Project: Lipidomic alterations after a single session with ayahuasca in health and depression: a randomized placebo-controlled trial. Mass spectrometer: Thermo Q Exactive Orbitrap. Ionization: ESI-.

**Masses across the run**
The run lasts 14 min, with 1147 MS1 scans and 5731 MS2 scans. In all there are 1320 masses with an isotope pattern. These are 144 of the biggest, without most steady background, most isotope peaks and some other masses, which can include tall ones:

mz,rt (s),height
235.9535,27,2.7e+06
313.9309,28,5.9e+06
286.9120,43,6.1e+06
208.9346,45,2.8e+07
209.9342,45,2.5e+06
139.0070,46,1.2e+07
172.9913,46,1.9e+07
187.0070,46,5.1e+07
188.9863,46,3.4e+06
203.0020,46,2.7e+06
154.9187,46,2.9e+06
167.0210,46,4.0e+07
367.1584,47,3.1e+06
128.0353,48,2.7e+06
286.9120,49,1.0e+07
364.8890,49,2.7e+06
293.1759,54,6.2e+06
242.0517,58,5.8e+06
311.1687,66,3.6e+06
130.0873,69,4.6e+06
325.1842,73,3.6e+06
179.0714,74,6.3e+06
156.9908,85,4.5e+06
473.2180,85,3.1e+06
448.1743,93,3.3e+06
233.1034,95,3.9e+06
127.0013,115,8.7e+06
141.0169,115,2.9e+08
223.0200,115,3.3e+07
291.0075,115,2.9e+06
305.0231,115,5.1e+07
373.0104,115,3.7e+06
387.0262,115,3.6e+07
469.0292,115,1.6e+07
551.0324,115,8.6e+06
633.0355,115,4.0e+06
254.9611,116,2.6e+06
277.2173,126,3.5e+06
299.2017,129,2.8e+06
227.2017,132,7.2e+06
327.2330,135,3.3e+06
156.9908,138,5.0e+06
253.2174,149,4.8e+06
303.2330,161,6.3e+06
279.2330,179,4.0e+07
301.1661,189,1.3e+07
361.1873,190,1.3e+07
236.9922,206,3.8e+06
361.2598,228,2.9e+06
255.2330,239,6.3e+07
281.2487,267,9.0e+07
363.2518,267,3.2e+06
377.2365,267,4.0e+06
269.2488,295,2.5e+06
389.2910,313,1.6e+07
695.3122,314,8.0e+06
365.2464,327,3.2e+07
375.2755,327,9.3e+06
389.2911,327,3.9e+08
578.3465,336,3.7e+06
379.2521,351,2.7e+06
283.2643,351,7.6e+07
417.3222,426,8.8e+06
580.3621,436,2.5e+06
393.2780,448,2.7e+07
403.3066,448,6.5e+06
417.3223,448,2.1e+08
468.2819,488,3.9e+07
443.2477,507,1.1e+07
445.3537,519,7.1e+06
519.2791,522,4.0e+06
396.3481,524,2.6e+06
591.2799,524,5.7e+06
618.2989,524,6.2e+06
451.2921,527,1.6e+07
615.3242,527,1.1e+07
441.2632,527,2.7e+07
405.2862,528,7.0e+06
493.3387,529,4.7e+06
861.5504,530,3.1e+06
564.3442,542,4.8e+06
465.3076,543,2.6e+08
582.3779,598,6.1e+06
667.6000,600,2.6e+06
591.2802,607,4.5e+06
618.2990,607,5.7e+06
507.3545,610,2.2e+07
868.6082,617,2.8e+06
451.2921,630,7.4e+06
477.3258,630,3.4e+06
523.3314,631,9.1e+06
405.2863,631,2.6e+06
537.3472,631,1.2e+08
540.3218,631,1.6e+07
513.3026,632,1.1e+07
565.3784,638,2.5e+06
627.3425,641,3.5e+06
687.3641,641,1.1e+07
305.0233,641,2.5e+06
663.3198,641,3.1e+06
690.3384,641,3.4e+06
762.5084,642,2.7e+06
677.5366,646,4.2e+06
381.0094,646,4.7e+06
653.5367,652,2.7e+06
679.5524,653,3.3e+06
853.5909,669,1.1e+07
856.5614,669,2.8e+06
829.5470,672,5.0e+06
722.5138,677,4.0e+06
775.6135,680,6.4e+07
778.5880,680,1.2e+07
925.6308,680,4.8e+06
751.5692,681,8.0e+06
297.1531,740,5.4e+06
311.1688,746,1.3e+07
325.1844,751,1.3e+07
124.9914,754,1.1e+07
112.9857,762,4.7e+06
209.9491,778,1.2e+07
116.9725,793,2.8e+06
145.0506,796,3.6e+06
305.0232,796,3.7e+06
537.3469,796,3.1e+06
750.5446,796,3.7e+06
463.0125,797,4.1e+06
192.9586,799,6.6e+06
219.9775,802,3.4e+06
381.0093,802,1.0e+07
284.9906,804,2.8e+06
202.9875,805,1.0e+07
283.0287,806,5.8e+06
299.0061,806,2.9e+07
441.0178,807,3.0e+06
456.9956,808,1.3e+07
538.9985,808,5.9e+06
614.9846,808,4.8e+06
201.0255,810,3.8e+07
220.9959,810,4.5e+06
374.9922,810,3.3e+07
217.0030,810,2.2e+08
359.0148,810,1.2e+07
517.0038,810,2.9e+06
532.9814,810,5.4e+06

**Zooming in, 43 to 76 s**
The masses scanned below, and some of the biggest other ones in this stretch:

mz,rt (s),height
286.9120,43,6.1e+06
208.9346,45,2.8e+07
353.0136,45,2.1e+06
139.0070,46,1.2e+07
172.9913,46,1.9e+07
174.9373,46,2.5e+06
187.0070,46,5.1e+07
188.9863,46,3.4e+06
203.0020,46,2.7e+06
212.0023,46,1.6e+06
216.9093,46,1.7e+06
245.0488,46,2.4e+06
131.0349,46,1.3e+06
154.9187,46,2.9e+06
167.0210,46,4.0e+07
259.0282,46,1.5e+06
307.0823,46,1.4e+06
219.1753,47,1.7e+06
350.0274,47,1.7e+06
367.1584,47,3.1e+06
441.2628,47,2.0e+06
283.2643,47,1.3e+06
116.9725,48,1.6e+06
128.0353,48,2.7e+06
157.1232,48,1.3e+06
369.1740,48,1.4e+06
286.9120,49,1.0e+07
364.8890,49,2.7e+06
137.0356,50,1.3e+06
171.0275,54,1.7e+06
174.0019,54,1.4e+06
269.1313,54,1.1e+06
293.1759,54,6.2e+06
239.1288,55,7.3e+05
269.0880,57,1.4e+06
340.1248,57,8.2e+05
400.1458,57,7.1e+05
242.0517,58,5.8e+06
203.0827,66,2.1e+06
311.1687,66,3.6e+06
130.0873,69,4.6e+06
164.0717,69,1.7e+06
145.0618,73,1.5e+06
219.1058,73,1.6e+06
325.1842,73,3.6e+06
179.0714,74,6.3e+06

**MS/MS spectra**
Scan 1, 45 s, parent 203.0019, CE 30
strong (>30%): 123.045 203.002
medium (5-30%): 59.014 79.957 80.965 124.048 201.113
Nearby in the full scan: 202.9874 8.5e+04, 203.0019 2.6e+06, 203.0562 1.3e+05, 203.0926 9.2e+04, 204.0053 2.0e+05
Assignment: Composition C7H7O5S-; not identified further. Confidence 1.00. Class: Organic sulfuric acids and derivatives.
Peaks:
59.014 C2H3O2- (C5H4O3S lost)
80.965 HO3S- (C7H6O2 lost)
123.045 C7H7O2- (SO3 lost)
203.002 C7H7O5S- precursor

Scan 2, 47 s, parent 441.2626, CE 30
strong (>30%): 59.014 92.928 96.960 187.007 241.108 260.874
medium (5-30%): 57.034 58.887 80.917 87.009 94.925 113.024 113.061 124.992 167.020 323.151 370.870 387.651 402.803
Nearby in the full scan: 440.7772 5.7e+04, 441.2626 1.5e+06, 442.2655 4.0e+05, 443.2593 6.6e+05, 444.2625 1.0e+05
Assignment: Low-mass fragments fit 113.061 C6H9O2-, 113.024 C5H5O3-, 87.009 C3H3O3-, 59.014 C2H3O2-, 57.034 C3H5O-.

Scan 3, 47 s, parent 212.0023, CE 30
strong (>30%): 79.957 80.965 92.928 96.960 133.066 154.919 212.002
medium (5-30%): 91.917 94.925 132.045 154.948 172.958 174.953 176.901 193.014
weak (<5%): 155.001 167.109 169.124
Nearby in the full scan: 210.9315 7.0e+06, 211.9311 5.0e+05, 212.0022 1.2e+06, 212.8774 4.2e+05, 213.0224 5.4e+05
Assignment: Composition C8H6NO4S-; not identified further.

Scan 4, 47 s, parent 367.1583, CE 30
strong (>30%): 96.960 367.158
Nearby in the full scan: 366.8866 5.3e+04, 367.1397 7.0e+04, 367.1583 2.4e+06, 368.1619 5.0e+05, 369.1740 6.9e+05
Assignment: Tentatively dehydroepiandrosterone sulfate, CC12CCC3C(CC=C4CC(OS(=O)(=O)O)CCC43C)C1CCC2=O (C19H28O5S, [M-H]-). Confidence 0.69.
Peaks:
96.960 HO4S-
367.158 C19H27O5S- precursor
Possible structures for C19H28O5S [M-H]- (probability):
dehydroepiandrosterone sulfate, CC12CCC3C(CC=C4CC(OS(=O)(=O)O)CCC43C)C1CCC2=O: 0.69
CC1CC2C(CC=C3CC(OS(=O)(=O)O)CCC32C)C2CCC(=O)C12: 0.07
something else: 0.24

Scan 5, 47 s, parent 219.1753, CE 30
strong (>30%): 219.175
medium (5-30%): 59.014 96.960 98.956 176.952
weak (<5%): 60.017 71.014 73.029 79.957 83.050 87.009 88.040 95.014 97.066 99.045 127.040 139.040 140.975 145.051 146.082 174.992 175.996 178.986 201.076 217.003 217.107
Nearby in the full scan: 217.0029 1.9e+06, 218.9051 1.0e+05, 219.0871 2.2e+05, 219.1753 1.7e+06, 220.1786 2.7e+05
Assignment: Tentative composition C15H23O-.

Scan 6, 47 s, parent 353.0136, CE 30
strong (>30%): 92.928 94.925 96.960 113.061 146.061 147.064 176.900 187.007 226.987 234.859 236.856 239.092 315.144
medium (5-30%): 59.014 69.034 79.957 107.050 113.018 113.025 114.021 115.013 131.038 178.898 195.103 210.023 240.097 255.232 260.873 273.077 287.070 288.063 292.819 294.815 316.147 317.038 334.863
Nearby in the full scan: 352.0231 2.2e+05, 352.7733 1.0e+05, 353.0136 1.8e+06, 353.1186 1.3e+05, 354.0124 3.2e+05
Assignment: Reads as inorganic or metal-containing ion. Confidence 0.80.

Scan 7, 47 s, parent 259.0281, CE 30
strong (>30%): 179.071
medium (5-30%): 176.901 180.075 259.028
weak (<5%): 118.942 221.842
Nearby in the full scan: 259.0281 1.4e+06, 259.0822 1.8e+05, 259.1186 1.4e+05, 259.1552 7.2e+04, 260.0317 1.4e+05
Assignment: Composition C10H11O6S-; not identified further. Confidence 1.00.
Peaks:
179.071 C10H11O3- (SO3 lost)
259.028 C10H11O6S- precursor

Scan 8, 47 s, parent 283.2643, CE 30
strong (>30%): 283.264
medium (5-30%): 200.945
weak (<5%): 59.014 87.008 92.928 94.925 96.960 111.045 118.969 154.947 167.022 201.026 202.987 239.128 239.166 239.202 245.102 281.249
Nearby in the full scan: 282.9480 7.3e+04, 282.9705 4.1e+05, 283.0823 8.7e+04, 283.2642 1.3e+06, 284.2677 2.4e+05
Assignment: Likely formula C18H36O2 ([M-H]-, ion C18H35O2-).

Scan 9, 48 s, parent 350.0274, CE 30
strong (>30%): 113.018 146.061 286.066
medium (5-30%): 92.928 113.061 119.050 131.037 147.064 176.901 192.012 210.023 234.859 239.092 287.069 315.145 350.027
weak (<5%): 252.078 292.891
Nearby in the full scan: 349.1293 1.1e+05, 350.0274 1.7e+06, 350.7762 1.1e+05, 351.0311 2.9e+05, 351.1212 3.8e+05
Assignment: Level 3: C14H13N3O4S2 | [M-H]- | Meloxicam or isomer | Cc1cnc(NC(=O)C2=C(O)c3ccccc3S(=O)(=O)N2C)s1 The spectrum does not separate it from Cc1cnc(NC(=O)C2C(=O)c3ccccc3S(=O)(=O)N2C)s1.
Peaks:
113.018 C4H5N2S-
119.050 C8H7O-
131.037 C8H5NO-•
146.061 C9H8NO-
192.012 C9H6NO2S- (C5H6N2O2S lost)
210.023 C9H8NO3S- (C5H4N2OS lost)
252.078 C14H10N3O2- (H2O2S2 lost)
286.066 C14H12N3O2S- (O2S lost)
350.027 C14H12N3O4S2- precursor

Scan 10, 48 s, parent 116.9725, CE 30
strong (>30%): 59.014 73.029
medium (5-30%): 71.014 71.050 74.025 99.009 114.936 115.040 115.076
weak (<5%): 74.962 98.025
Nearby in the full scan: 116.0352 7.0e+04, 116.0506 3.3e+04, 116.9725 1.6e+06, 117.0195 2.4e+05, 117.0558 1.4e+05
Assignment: No confident match or formula.

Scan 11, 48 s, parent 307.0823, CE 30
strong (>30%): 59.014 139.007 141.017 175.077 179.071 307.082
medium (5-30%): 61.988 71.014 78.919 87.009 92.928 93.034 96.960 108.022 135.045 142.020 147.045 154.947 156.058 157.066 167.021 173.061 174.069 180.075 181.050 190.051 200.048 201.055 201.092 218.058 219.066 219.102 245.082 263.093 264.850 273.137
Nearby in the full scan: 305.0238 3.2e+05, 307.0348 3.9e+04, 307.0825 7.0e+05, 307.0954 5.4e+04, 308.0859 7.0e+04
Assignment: Composition C15H15O7-; not identified further. Confidence 0.93.
Peaks:
59.014 C2H3O2-
71.014 C3H3O2-
87.009 C3H3O3-
93.034 C6H5O-
135.045 C8H7O2- (C7H8O5 lost)
147.045 C9H7O2- (C6H8O5 lost)
156.058 C11H8O-•
157.066 C11H9O- (C4H6O6 lost)
173.061 C11H9O2- (C4H6O5 lost)
174.069 C11H10O2-•
175.077 C11H11O2- (C4H4O5 lost)
179.071 C10H11O3- (C5H4O4 lost)
181.050 C9H9O4- (C6H6O3 lost)
200.048 C12H8O3-•
201.055 C12H9O3- (C3H6O4 lost)
201.092 C13H13O2- (C2H2O5 lost)
219.066 C12H11O4- (C3H4O3 lost)
219.102 C13H15O3- (C2O4 lost)
245.082 C14H13O4- (CH2O3 lost)
263.093 C14H15O5- (CO2 lost)
307.082 C15H15O7- precursor

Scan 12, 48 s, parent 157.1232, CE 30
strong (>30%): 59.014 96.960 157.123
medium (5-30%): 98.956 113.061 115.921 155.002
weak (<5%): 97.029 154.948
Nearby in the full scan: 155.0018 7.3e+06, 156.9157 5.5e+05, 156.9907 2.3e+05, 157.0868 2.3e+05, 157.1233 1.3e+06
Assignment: Tentative composition C9H17O2-. The spectrum may be mixed.

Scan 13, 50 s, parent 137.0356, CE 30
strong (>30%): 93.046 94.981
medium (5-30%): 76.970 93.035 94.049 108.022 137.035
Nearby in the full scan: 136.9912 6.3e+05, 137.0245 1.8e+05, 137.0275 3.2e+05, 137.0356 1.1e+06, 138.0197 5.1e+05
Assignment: Tentative composition C6H5N2O2-. This spectrum alone may not be enough to confirm it. Confidence 0.84. The spectrum may be mixed.
Peaks:
93.046 C5H5N2- (CO2 lost)
137.035 C6H5N2O2- precursor
Possible structures for C6H6N2O2 [M-H]- (probability):
2,5-diiminocyclohexane-1,4-dione, N=C1CC(=O)C(=N)CC1=O: 0.07
3,5-diiminocyclohexane-1,2-dione, N=C1CC(=N)C(=O)C(=O)C1: 0.05
3,6-dimethylidenepiperazine-2,5-dione, C=c1[nH]c(=O)c(=C)[nH]c1=O: 0.04
something else: 0.84

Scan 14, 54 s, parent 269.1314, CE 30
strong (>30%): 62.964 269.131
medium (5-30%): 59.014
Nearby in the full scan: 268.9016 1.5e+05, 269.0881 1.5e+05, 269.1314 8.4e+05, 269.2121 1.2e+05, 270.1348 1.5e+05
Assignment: Tentative composition C14H22O3P-. Confidence 0.66.

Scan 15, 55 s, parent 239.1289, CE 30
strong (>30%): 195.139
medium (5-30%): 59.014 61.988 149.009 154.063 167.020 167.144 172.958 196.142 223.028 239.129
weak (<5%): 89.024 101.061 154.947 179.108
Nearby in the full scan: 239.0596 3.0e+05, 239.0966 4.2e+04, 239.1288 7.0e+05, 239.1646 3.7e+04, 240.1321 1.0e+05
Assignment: Likely formula C13H20O4 ([M-H]-, ion C13H19O4-). Confidence 0.97.
Peaks:
59.014 C2H3O2- (C11H16O2 lost)
89.024 C3H5O3- (C10H14O lost)
101.061 C5H9O2- (C8H10O2 lost)
154.063 C8H10O3-•
167.144 C11H19O- (C2O3 lost)
179.108 C11H15O2- (C2H4O2 lost)
195.139 C12H19O2- (CO2 lost)
239.129 C13H19O4- precursor

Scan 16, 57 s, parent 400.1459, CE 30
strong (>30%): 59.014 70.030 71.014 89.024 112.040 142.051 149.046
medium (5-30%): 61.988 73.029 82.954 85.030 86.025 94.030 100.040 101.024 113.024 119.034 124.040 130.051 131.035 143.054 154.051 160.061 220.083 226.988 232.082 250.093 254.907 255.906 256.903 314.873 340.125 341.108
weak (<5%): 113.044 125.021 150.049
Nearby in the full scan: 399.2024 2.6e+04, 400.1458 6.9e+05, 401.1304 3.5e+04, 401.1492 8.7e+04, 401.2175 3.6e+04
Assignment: Composition C14H26NO12-; not identified further. Confidence 0.97.
Peaks:
59.014 C2H3O2-
70.030 C3H4NO-
71.014 C3H3O2-
73.029 C3H5O2-
85.030 C4H5O2-
86.025 C3H4NO2-
89.024 C3H5O3-
94.030 C5H4NO-
100.040 C4H6NO2-
101.024 C4H5O3-
112.040 C5H6NO2-
113.024 C5H5O3-
119.034 C4H7O4-
124.040 C6H6NO2-
130.051 C5H8NO3-
131.035 C5H7O4-
142.051 C6H8NO3-
149.046 C5H9O5-
154.051 C7H8NO3-
160.061 C6H10NO4-
220.083 C8H14NO6- (C6H12O6 lost)
232.082 C9H14NO6- (C5H12O6 lost)
250.093 C9H16NO7- (C5H10O5 lost)
340.125 C12H22NO10- (C2H4O2 lost)
341.108 C12H21O11- (C2H5NO lost)

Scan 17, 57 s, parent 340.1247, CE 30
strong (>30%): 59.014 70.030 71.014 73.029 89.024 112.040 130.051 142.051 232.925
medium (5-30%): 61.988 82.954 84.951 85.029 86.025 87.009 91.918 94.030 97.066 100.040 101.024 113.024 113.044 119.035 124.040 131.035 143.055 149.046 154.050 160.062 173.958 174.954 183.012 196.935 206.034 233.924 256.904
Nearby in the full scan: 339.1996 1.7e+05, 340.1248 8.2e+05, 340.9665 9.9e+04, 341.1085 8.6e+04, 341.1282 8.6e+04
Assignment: Appears at about the same time as scan 16, which has this ion among its fragments, so it may be a piece formed before the scan. Going by this scan only: Composition C12H22NO10-; not identified further. Confidence 0.96.
Peaks:
59.014 C2H3O2-
70.030 C3H4NO-
71.014 C3H3O2-
73.029 C3H5O2-
85.029 C4H5O2-
86.025 C3H4NO2-
87.009 C3H3O3-
89.024 C3H5O3-
94.030 C5H4NO-
97.066 C6H9O-
100.040 C4H6NO2-
101.024 C4H5O3-
112.040 C5H6NO2-
113.024 C5H5O3-
119.035 C4H7O4-
124.040 C6H6NO2-
130.051 C5H8NO3-
131.035 C5H7O4-
142.051 C6H8NO3- (C6H14O7 lost)
149.046 C5H9O5- (C7H13NO5 lost)
154.050 C7H8NO3-
160.062 C6H10NO4- (C6H12O6 lost)

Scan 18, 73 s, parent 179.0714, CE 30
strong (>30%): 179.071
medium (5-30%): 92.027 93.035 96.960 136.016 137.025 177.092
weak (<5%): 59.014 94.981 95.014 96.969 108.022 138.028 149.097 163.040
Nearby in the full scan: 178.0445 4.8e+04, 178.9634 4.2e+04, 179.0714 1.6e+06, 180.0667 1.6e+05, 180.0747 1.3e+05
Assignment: C10H12O3, [M-H]-: Propylparaben or an isomer (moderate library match). CCCOC(=O)c1ccc(O)cc1 Alternative with the same formula: Ethyl 2-methoxybenzoate (CCOC(=O)c1ccccc1OC). Class: Benzenoids / Benzene and substituted derivatives.
Peaks:
92.027 C6H4O-•
93.035 C6H5O- (C4H6O2 lost)
95.014 C5H3O2- (C5H8O lost)
136.016 C7H4O3-•
137.025 C7H5O3- (C3H6 lost)
179.071 C10H11O3- precursor

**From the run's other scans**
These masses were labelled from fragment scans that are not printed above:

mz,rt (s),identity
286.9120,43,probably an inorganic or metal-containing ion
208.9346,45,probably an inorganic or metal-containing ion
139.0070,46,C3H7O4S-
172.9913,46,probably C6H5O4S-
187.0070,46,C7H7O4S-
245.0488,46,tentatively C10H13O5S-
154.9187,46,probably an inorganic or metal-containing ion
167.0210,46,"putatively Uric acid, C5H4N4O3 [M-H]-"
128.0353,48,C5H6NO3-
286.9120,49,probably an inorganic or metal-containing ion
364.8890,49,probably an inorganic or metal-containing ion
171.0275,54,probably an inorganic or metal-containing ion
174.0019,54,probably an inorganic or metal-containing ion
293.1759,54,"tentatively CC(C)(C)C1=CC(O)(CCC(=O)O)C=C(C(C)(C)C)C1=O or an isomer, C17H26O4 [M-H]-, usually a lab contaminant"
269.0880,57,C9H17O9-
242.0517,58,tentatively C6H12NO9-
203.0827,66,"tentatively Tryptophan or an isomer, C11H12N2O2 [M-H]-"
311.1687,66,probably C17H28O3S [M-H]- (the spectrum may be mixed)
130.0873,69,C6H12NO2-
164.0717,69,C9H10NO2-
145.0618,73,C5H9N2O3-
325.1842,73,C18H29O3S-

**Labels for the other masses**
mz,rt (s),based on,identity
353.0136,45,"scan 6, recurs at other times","probably an inorganic or metal-containing ion (perhaps background, or a peak's tail)"
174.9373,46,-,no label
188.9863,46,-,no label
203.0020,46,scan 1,C7H7O5S-
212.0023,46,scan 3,probably C8H6NO4S-
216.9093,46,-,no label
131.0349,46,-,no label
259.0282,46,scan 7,C10H11O6S-
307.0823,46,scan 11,C15H15O7-
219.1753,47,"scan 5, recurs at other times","tentatively C15H23O- (perhaps background, or a peak's tail)"
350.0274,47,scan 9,"tentatively Meloxicam or an isomer, C14H13N3O4S2 [M-H]-"
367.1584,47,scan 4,"tentatively dehydroepiandrosterone sulfate, C19H28O5S [M-H]-"
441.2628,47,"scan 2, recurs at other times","no label (perhaps background, or a peak's tail)"
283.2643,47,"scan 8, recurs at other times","probably C18H36O2 [M-H]- (perhaps background, or a peak's tail)"
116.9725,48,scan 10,no label
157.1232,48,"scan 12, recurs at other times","tentatively C9H17O2- (the spectrum may be mixed) (perhaps background, or a peak's tail)"
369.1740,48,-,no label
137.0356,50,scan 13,tentatively C6H5N2O2- (the spectrum may be mixed)
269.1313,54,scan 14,tentatively C14H22O3P-
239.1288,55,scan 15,probably C13H20O4 [M-H]-
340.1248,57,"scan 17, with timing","C12H22NO10-, probably an in-source fragment of the molecule that gives 400.1458 (C14H26NO12-)"
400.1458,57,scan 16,C14H26NO12-
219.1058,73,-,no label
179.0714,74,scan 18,"tentatively Propylparaben or an isomer, C10H12O3 [M-H]-"